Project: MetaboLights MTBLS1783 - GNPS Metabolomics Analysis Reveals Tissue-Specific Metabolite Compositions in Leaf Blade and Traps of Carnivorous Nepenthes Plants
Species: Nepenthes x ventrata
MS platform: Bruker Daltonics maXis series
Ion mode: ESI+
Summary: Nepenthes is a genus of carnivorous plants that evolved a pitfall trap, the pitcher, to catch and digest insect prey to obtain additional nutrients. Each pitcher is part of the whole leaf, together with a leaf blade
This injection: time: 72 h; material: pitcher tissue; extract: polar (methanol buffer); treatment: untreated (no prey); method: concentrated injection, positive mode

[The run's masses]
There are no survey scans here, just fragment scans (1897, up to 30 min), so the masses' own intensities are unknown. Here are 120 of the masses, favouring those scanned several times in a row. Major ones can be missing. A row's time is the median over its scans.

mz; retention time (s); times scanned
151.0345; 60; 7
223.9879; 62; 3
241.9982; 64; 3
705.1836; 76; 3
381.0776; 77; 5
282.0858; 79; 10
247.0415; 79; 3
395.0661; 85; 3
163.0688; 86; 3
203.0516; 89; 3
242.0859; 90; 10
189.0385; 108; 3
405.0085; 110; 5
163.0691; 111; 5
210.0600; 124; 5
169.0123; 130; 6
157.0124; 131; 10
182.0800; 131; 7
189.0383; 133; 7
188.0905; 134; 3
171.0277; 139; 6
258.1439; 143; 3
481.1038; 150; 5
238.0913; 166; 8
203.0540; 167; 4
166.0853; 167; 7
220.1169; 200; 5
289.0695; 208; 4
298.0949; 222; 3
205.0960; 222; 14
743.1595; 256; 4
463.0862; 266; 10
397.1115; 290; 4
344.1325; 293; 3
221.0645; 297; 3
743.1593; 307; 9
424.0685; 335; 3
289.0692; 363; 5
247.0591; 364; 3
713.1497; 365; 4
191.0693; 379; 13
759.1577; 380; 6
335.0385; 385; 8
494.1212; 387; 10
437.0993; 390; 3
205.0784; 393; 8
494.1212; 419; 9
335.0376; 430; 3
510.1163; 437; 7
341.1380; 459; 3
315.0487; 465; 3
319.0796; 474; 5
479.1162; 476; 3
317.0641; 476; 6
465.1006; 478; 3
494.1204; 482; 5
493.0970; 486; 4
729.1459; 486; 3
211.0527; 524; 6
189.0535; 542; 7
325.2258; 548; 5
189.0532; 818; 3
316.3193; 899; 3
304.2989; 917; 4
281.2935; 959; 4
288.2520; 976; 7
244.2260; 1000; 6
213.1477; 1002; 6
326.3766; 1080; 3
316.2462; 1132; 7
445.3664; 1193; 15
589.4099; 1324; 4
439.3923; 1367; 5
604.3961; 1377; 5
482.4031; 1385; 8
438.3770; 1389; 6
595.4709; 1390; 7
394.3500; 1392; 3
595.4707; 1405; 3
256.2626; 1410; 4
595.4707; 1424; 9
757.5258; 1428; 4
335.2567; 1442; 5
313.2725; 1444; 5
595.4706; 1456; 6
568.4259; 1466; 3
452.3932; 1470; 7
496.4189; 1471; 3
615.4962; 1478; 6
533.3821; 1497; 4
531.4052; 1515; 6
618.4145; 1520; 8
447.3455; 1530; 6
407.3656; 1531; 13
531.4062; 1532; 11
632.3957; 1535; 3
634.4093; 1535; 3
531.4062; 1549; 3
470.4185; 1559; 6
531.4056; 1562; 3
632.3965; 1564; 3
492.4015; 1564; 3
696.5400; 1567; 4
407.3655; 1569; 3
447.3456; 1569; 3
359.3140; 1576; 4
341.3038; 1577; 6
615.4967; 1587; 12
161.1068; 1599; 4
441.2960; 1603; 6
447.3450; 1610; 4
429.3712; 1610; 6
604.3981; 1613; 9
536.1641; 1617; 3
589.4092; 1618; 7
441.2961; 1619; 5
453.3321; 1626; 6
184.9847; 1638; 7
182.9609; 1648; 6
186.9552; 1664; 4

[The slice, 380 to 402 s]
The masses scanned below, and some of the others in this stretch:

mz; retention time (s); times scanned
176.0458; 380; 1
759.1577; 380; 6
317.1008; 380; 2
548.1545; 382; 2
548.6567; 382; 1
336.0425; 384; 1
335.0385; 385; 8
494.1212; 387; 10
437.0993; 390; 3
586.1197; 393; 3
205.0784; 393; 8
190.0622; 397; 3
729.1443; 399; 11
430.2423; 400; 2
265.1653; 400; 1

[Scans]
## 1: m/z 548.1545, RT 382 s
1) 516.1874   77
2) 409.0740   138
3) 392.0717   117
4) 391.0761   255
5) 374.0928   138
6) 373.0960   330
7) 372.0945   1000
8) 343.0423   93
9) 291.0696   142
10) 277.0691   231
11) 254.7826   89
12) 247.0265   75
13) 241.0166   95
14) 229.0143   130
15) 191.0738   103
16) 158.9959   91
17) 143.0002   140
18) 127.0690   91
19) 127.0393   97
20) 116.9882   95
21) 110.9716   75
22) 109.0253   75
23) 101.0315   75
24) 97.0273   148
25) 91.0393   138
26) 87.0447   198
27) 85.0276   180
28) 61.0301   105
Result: Fragments with one fitting formula: 127.0393 C6H7O3+, 91.0393 C3H7O3+, 87.0447 C4H7O2+, 85.0276 C4H5O2+.

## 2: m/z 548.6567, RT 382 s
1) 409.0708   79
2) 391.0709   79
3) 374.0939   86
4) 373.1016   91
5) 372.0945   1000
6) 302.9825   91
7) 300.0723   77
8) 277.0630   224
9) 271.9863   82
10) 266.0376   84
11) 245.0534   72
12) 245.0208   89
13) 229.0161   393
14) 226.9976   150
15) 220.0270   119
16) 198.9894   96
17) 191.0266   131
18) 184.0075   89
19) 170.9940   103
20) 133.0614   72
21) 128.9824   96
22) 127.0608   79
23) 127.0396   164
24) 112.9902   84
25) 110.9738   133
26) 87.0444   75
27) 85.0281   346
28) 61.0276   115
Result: Fragments with one fitting formula: 127.0396 C6H7O3+, 87.0444 C4H7O2+, 85.0281 C4H5O2+, 61.0276 C2H5O2+.

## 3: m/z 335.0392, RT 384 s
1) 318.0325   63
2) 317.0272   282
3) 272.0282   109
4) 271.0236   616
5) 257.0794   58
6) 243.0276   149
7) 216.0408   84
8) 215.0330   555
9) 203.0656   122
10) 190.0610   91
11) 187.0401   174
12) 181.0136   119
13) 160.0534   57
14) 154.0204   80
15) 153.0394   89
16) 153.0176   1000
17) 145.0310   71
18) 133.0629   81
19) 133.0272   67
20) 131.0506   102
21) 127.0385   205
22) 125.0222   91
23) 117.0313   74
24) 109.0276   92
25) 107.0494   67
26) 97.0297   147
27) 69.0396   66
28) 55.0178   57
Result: Ion C15H11O9+, likely [M+H]+ of C15H10O9; structure open. Estimated probability 0.94.
Fragment ions:
317.0272 = C15H9O8+ (H2O lost)
243.0276 = C13H7O5+ (C2H4O4 lost)
215.0330 = C12H7O4+
181.0136 = C8H5O5+
153.0176 = C7H5O4+
133.0272 = C8H5O2+
125.0222 = C6H5O3+
109.0276 = C6H5O2+
107.0494 = C7H7O+
55.0178 = C3H3O+

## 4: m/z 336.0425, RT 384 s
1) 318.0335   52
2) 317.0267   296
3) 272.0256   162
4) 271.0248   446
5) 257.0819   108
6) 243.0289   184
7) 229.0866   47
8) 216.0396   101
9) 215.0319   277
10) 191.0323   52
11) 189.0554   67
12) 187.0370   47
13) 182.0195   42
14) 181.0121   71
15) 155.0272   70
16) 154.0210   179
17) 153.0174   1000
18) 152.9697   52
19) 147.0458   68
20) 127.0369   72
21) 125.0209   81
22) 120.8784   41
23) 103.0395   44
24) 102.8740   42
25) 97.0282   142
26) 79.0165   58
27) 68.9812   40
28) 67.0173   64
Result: Tentative composition C15H11O9+. What was isolated is the M+1 isotope of that ion. Estimated probability 0.53.

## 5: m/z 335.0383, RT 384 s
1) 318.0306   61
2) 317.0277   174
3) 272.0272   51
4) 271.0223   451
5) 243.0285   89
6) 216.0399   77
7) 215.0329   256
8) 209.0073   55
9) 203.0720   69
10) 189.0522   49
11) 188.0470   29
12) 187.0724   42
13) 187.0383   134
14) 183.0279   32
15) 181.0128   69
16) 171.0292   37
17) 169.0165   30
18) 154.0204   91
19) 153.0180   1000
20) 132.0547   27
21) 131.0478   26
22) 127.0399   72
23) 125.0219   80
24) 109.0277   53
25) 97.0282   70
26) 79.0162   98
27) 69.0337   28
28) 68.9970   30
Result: Ion C15H11O9+, likely [M+H]+ of C15H10O9; structure open. Estimated probability 0.98.
Fragment ions:
317.0277 = C15H9O8+ (H2O lost)
243.0285 = C13H7O5+ (C2H4O4 lost)
215.0329 = C12H7O4+
209.0073 = C9H5O6+
187.0383 = C11H7O3+
181.0128 = C8H5O5+
153.0180 = C7H5O4+
109.0277 = C6H5O2+
97.0282 = C5H5O2+

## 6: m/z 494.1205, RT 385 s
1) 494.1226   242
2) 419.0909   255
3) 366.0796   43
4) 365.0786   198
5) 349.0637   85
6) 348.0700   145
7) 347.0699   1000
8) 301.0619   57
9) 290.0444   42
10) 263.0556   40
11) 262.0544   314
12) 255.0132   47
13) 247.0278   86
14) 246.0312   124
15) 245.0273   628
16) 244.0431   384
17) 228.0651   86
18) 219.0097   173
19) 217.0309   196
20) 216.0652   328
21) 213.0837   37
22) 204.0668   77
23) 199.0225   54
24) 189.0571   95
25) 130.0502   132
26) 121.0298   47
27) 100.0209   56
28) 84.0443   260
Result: Ion C21H24N3O9S+, likely [M+H]+ of C21H23N3O9S; structure open. Estimated probability 0.80.
Structure candidates for C21H23N3O9S [M+H]+, most likely first:
CC1=C(SCC(NC(=O)CCC(N)C(=O)O)C(=O)NCC(=O)O)C(=O)c2c(O)cccc2C1=O 0.50
other 0.50
Fragment ions:
494.1226 = precursor
419.0909 = C19H19N2O7S+ (C2H5NO2 lost)
365.0786 = C16H17N2O6S+
349.0637 = C19H13N2O3S+
347.0699 = C16H15N2O5S+
290.0444 = C9H12N3O6S+
255.0132 = C10H7O8+
244.0431 = C13H10NO2S+
219.0097 = C11H7O3S+
199.0225 = C8H7O6+
189.0571 = C8H13O3S+
130.0502 = C5H8NO3+
100.0209 = C4H6NS+
84.0443 = C4H6NO+

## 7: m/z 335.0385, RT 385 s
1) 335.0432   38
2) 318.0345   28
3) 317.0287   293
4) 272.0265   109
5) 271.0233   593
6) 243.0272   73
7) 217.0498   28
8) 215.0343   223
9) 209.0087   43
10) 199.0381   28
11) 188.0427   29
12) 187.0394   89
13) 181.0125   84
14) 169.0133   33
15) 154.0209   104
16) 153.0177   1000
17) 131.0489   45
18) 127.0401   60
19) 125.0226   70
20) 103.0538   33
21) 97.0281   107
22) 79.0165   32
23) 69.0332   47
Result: Ion C15H11O9+, likely [M+H]+ of C15H10O9; structure open. Estimated probability 0.99.
Fragment ions:
335.0432 = precursor
317.0287 = C15H9O8+ (H2O lost)
243.0272 = C13H7O5+ (C2H4O4 lost)
215.0343 = C12H7O4+
209.0087 = C9H5O6+
187.0394 = C11H7O3+
181.0125 = C8H5O5+
153.0177 = C7H5O4+
131.0489 = C9H7O+
125.0226 = C6H5O3+
97.0281 = C5H5O2+
69.0332 = C4H5O+

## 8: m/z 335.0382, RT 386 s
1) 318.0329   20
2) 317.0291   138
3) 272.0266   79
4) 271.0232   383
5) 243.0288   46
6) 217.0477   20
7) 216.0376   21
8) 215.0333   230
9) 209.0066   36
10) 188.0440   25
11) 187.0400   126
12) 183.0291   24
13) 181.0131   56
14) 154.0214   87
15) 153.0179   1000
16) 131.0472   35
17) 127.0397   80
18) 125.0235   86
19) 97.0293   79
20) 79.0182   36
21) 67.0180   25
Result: Ion C15H11O9+, likely [M+H]+ of C15H10O9; structure open. Estimated probability 1.00.
Fragment ions:
317.0291 = C15H9O8+ (H2O lost)
243.0288 = C13H7O5+ (C2H4O4 lost)
215.0333 = C12H7O4+
187.0400 = C11H7O3+
181.0131 = C8H5O5+
153.0179 = C7H5O4+
125.0235 = C6H5O3+
97.0293 = C5H5O2+

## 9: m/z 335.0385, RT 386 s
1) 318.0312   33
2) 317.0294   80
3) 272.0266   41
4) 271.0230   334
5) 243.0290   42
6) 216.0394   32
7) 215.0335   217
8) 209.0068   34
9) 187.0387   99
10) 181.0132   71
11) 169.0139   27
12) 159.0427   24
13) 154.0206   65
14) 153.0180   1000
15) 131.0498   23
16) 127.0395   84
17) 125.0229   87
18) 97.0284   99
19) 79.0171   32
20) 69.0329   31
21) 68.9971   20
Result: The ion is C15H11O9+. Estimated probability 1.00.
Fragment ions:
317.0294 = C15H9O8+ (H2O lost)
243.0290 = C13H7O5+ (C2H4O4 lost)
215.0335 = C12H7O4+
187.0387 = C11H7O3+
181.0132 = C8H5O5+
153.0180 = C7H5O4+
125.0229 = C6H5O3+
97.0284 = C5H5O2+

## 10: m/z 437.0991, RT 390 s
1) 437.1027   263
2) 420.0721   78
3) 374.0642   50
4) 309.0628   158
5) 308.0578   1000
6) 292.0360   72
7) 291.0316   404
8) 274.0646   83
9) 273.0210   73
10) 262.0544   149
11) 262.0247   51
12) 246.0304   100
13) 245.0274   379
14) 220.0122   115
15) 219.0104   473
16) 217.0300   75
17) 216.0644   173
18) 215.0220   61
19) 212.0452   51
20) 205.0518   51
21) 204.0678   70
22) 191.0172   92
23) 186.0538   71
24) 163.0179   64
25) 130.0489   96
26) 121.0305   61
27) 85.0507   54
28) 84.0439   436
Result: Ion C19H21N2O8S+, likely [M+H]+ of C19H20N2O8S; structure open. Estimated probability 0.76.
Structure candidates for C19H20N2O8S [M+H]+, most likely first:
CC1=C(SCC(NC(=O)CCC(N)C(=O)O)C(=O)O)C(=O)c2c(O)cccc2C1=O (in silico) 0.13
other 0.87
Fragment ions:
437.1027 = precursor
420.0721 = C19H18NO8S+ (NH3 lost)
308.0578 = C14H14NO5S+
291.0316 = C14H11O5S+
273.0210 = C14H9O4S+
219.0104 = C11H7O3S+
217.0300 = C12H9O2S+
216.0644 = C12H10NO3+
215.0220 = C5H11O7S+
205.0518 = C8H13O4S+
204.0678 = C8H14NO3S+
191.0172 = C6H7O7+
186.0538 = C11H8NO2+
130.0489 = C5H8NO3+
121.0305 = C4H9O2S+
84.0439 = C4H6NO+

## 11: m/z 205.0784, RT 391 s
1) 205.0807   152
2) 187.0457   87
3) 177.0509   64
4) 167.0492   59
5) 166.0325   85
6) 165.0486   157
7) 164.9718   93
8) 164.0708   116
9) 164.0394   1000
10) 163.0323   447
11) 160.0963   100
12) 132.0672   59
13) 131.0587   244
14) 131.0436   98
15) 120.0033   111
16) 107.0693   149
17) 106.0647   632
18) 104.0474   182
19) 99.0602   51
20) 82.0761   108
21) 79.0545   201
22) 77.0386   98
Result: Ion C11H13N2S+, likely [M+H]+ of C11H12N2S; structure open. Estimated probability 0.95.
Structure candidates for C11H12N2S [M+H]+, most likely first:
6-methyl-2-prop-2-enylsulfanyl-1H-benzimidazole, C=CCSc1nc2ccc(C)cc2[nH]1 0.38
4-methyl-2-prop-2-enylsulfanyl-1H-benzimidazole, C=CCSc1nc2c(C)cccc2[nH]1 0.04
other 0.58
Fragment ions:
205.0807 = precursor
165.0486 = C8H9N2S+ (C3H4 lost)
164.0394 = C8H8N2S+•
163.0323 = C8H7N2S+ (C3H6 lost)
120.0033 = C7H4S+•
106.0647 = C7H8N+ (C4H5NS lost)
79.0545 = C6H7+
77.0386 = C6H5+

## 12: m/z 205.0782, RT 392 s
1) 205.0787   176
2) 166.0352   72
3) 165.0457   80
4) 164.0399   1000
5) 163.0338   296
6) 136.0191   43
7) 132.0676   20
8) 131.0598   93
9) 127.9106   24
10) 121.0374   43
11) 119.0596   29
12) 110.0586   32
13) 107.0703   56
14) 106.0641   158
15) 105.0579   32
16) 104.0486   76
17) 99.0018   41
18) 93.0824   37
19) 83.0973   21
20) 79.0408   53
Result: Ion C11H13N2S+, likely [M+H]+ of C11H12N2S; structure open. Estimated probability 0.97.
Structure candidates for C11H12N2S [M+H]+, most likely first:
6-methyl-2-prop-2-enylsulfanyl-1H-benzimidazole, C=CCSc1nc2ccc(C)cc2[nH]1 0.38
4-methyl-2-prop-2-enylsulfanyl-1H-benzimidazole, C=CCSc1nc2c(C)cccc2[nH]1 0.04
other 0.58
Fragment ions:
205.0787 = precursor
164.0399 = C8H8N2S+•
131.0598 = C8H7N2+ (C3H6S lost)
106.0641 = C7H8N+ (C4H5NS lost)
104.0486 = C7H6N+
99.0018 = C3H3N2S+

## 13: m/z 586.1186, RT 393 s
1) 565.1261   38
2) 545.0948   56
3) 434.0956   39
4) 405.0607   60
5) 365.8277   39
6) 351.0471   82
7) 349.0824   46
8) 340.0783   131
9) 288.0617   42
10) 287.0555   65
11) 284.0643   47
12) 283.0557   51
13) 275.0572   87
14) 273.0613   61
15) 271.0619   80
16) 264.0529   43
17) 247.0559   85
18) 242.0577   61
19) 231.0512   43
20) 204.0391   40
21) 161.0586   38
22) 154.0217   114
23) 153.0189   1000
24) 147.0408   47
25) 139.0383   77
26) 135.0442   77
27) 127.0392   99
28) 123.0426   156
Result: Tentative composition C24H28NO14S+. A better scan would help confirm this. Estimated probability 0.72.
Fragment ions:
545.0948 = C22H25O14S+ (C2H3N lost)
340.0783 = C22H14NOS+
287.0555 = C15H11O6+
275.0572 = C11H15O6S+
273.0613 = C11H13O8+
271.0619 = C12H15O5S+
264.0529 = C9H14NO6S+
247.0559 = C17H11S+
231.0512 = C9H11O7+
153.0189 = C7H5O4+
139.0383 = C7H7O3+
135.0442 = C8H7O2+
127.0392 = C6H7O3+

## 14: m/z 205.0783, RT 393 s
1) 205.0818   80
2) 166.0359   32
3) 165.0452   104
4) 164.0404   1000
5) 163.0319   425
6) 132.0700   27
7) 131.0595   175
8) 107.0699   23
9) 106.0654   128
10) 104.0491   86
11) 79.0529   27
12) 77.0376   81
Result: Ion C11H13N2S+, likely [M+H]+ of C11H12N2S; structure open. Estimated probability 0.98.
Structure candidates for C11H12N2S [M+H]+, most likely first:
6-methyl-2-prop-2-enylsulfanyl-1H-benzimidazole, C=CCSc1nc2ccc(C)cc2[nH]1 0.38
4-methyl-2-prop-2-enylsulfanyl-1H-benzimidazole, C=CCSc1nc2c(C)cccc2[nH]1 0.04
other 0.58
Fragment ions:
164.0404 = C8H8N2S+•
163.0319 = C8H7N2S+ (C3H6 lost)
131.0595 = C8H7N2+ (C3H6S lost)
106.0654 = C7H8N+ (C4H5NS lost)
104.0491 = C7H6N+
77.0376 = C6H5+

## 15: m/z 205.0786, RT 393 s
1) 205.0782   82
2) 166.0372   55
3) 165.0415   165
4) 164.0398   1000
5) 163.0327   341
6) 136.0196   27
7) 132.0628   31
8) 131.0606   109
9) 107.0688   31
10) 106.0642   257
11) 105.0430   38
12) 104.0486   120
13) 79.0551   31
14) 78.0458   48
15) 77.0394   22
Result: Ion C11H13N2S+, likely [M+H]+ of C11H12N2S; structure open. Estimated probability 0.98.
Structure candidates for C11H12N2S [M+H]+, most likely first:
6-methyl-2-prop-2-enylsulfanyl-1H-benzimidazole, C=CCSc1nc2ccc(C)cc2[nH]1 0.38
4-methyl-2-prop-2-enylsulfanyl-1H-benzimidazole, C=CCSc1nc2c(C)cccc2[nH]1 0.04
other 0.58
Fragment ions:
205.0782 = precursor
164.0398 = C8H8N2S+•
163.0327 = C8H7N2S+ (C3H6 lost)
131.0606 = C8H7N2+ (C3H6S lost)
106.0642 = C7H8N+ (C4H5NS lost)
104.0486 = C7H6N+

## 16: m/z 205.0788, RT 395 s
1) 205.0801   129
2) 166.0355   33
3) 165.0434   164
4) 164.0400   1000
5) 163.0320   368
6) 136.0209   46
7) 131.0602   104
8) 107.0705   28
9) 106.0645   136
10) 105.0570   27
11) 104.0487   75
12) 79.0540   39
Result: Ion C11H13N2S+, likely [M+H]+ of C11H12N2S; structure open. Estimated probability 0.98.
Structure candidates for C11H12N2S [M+H]+, most likely first:
6-methyl-2-prop-2-enylsulfanyl-1H-benzimidazole, C=CCSc1nc2ccc(C)cc2[nH]1 0.38
4-methyl-2-prop-2-enylsulfanyl-1H-benzimidazole, C=CCSc1nc2c(C)cccc2[nH]1 0.04
other 0.58
Fragment ions:
205.0801 = precursor
164.0400 = C8H8N2S+•
163.0320 = C8H7N2S+ (C3H6 lost)
136.0209 = C7H6NS+ (C4H7N lost)
131.0602 = C8H7N2+ (C3H6S lost)
106.0645 = C7H8N+ (C4H5NS lost)
104.0487 = C7H6N+

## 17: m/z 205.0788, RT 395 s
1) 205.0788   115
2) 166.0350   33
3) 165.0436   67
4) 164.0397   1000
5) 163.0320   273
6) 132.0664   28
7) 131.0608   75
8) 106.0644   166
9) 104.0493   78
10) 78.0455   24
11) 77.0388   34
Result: Ion C11H13N2S+, likely [M+H]+ of C11H12N2S; structure open. Estimated probability 0.98.
Structure candidates for C11H12N2S [M+H]+, most likely first:
6-methyl-2-prop-2-enylsulfanyl-1H-benzimidazole, C=CCSc1nc2ccc(C)cc2[nH]1 0.38
4-methyl-2-prop-2-enylsulfanyl-1H-benzimidazole, C=CCSc1nc2c(C)cccc2[nH]1 0.04
other 0.58
Fragment ions:
205.0788 = precursor
164.0397 = C8H8N2S+•
163.0320 = C8H7N2S+ (C3H6 lost)
131.0608 = C8H7N2+ (C3H6S lost)
106.0644 = C7H8N+ (C4H5NS lost)
104.0493 = C7H6N+

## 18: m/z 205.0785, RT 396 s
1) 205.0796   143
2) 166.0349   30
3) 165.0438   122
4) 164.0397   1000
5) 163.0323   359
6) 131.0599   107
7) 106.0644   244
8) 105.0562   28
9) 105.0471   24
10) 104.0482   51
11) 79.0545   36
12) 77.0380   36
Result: Ion C11H13N2S+, likely [M+H]+ of C11H12N2S; structure open. Estimated probability 0.98.
Structure candidates for C11H12N2S [M+H]+, most likely first:
6-methyl-2-prop-2-enylsulfanyl-1H-benzimidazole, C=CCSc1nc2ccc(C)cc2[nH]1 0.38
4-methyl-2-prop-2-enylsulfanyl-1H-benzimidazole, C=CCSc1nc2c(C)cccc2[nH]1 0.04
other 0.58
Fragment ions:
205.0796 = precursor
164.0397 = C8H8N2S+•
163.0323 = C8H7N2S+ (C3H6 lost)
131.0599 = C8H7N2+ (C3H6S lost)
106.0644 = C7H8N+ (C4H5NS lost)

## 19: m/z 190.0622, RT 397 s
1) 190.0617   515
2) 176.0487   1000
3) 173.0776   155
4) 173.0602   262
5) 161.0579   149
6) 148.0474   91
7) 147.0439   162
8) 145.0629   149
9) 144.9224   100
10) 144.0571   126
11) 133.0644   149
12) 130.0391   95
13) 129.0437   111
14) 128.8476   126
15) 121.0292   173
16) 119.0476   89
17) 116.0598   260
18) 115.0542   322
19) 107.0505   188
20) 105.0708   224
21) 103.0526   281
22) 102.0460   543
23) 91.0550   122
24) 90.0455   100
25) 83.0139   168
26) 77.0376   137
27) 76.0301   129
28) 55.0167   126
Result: Mass differences fit CH2O2 to 144.0571. Fragments with one fitting formula: 130.0391 C7H4N3+, 115.0542 C9H7+, 91.0550 C7H7+, 55.0167 C3H3O+.

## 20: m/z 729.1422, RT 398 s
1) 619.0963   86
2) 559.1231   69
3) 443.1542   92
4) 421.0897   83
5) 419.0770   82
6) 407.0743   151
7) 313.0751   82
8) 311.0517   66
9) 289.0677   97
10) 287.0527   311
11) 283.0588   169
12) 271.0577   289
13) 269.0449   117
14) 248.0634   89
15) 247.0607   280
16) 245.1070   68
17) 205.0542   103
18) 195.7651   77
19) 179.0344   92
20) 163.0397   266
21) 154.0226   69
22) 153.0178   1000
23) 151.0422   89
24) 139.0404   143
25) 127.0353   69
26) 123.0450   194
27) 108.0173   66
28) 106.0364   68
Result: Ion C37H29O16+, likely [M+H]+ of C37H28O16; structure open. Estimated probability 0.76.
Fragment ions:
559.1231 = C30H23O11+
421.0897 = C23H17O8+
419.0770 = C23H15O8+
407.0743 = C22H15O8+
287.0527 = C15H11O6+
283.0588 = C16H11O5+
269.0449 = C15H9O5+
247.0607 = C13H11O5+
179.0344 = C9H7O4+
163.0397 = C9H7O3+
153.0178 = C7H5O4+

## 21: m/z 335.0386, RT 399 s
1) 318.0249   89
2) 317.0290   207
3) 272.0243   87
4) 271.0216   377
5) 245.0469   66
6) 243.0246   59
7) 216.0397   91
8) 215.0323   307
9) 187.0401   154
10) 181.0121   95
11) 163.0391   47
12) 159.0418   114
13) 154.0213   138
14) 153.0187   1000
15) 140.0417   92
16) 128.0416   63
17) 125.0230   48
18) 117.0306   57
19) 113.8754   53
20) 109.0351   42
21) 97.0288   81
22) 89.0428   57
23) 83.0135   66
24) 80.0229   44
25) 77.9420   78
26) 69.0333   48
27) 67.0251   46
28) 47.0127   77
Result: Ion C15H11O9+, likely [M+H]+ of C15H10O9; structure open. Estimated probability 0.95.
Fragment ions:
317.0290 = C15H9O8+ (H2O lost)
215.0323 = C12H7O4+
181.0121 = C8H5O5+
163.0391 = C9H7O3+
153.0187 = C7H5O4+
125.0230 = C6H5O3+
97.0288 = C5H5O2+
83.0135 = C4H3O2+
69.0333 = C4H5O+
47.0127 = CH3O2+

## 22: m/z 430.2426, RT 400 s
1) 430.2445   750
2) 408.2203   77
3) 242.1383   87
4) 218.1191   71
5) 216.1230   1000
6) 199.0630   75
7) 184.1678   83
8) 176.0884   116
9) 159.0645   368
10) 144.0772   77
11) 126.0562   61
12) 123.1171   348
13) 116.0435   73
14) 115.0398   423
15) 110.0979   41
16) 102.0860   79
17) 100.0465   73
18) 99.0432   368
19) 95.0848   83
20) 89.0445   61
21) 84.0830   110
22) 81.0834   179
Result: Likely COC(=O)CCC(=O)OCCN1C(C)(C)CC(OC(=O)CCC(=O)OC)CC1(C)C (C21H35NO8, [M+H]+). Estimated probability 0.74.
Structure candidates for C21H35NO8 [M+H]+, most likely first:
COC(=O)CCC(=O)OCCN1C(C)(C)CC(OC(=O)CCC(=O)OC)CC1(C)C 0.74
other 0.26
Fragment ions:
430.2445 = precursor
242.1383 = C12H20NO4+
216.1230 = C10H18NO4+
159.0645 = C7H11O4+ (*CCOC(=O)CCC(=O)OC)
123.1171 = C9H15+
115.0398 = C5H7O3+ (*C(=O)CCC(=O)OC)
99.0432 = C5H7O2+
95.0848 = C7H11+

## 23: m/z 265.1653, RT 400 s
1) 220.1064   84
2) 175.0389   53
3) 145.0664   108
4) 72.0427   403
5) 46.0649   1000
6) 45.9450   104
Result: Tentatively 3,3'-(4-Methylbenzene-1,3-diyl)bis(1,1-dimethylurea), Cc1ccc(NC(=O)N(C)C)cc1NC(=O)N(C)C (C13H20N4O2, [M+H]+). Estimated probability 0.60.
Structure candidates for C13H20N4O2 [M+H]+, most likely first:
3,3'-(4-Methylbenzene-1,3-diyl)bis(1,1-dimethylurea), Cc1ccc(NC(=O)N(C)C)cc1NC(=O)N(C)C 0.60
Cc1c(NC(=O)N(C)C)cccc1NC(=O)N(C)C 0.19
other 0.21
Fragment ions:
220.1064 = C11H14N3O2+ (C2H7N lost)
46.0649 = C2H8N+

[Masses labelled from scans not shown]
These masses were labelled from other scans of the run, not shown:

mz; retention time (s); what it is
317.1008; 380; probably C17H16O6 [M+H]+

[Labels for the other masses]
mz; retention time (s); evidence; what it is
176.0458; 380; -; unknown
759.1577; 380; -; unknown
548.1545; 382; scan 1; unknown
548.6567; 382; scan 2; unknown
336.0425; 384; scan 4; perhaps an isotope peak of C15H11O9+
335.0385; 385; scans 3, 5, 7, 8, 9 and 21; probably C15H10O9 [M+H]+
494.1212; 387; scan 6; probably C21H23N3O9S [M+H]+
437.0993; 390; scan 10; probably C19H20N2O8S [M+H]+
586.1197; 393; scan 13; tentatively C24H28NO14S+
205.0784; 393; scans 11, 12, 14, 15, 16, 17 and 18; probably C11H12N2S [M+H]+
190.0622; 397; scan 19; unknown
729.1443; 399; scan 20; probably C37H28O16 [M+H]+
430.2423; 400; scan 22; likely COC(=O)CCC(=O)OCCN1C(C)(C)CC(OC(=O)CCC(=O)OC)CC1(C)C, C21H35NO8 [M+H]+, usually a lab contaminant
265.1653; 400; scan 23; tentatively 3,3'-(4-Methylbenzene-1,3-diyl)bis(1,1-dimethylurea), C13H20N4O2 [M+H]+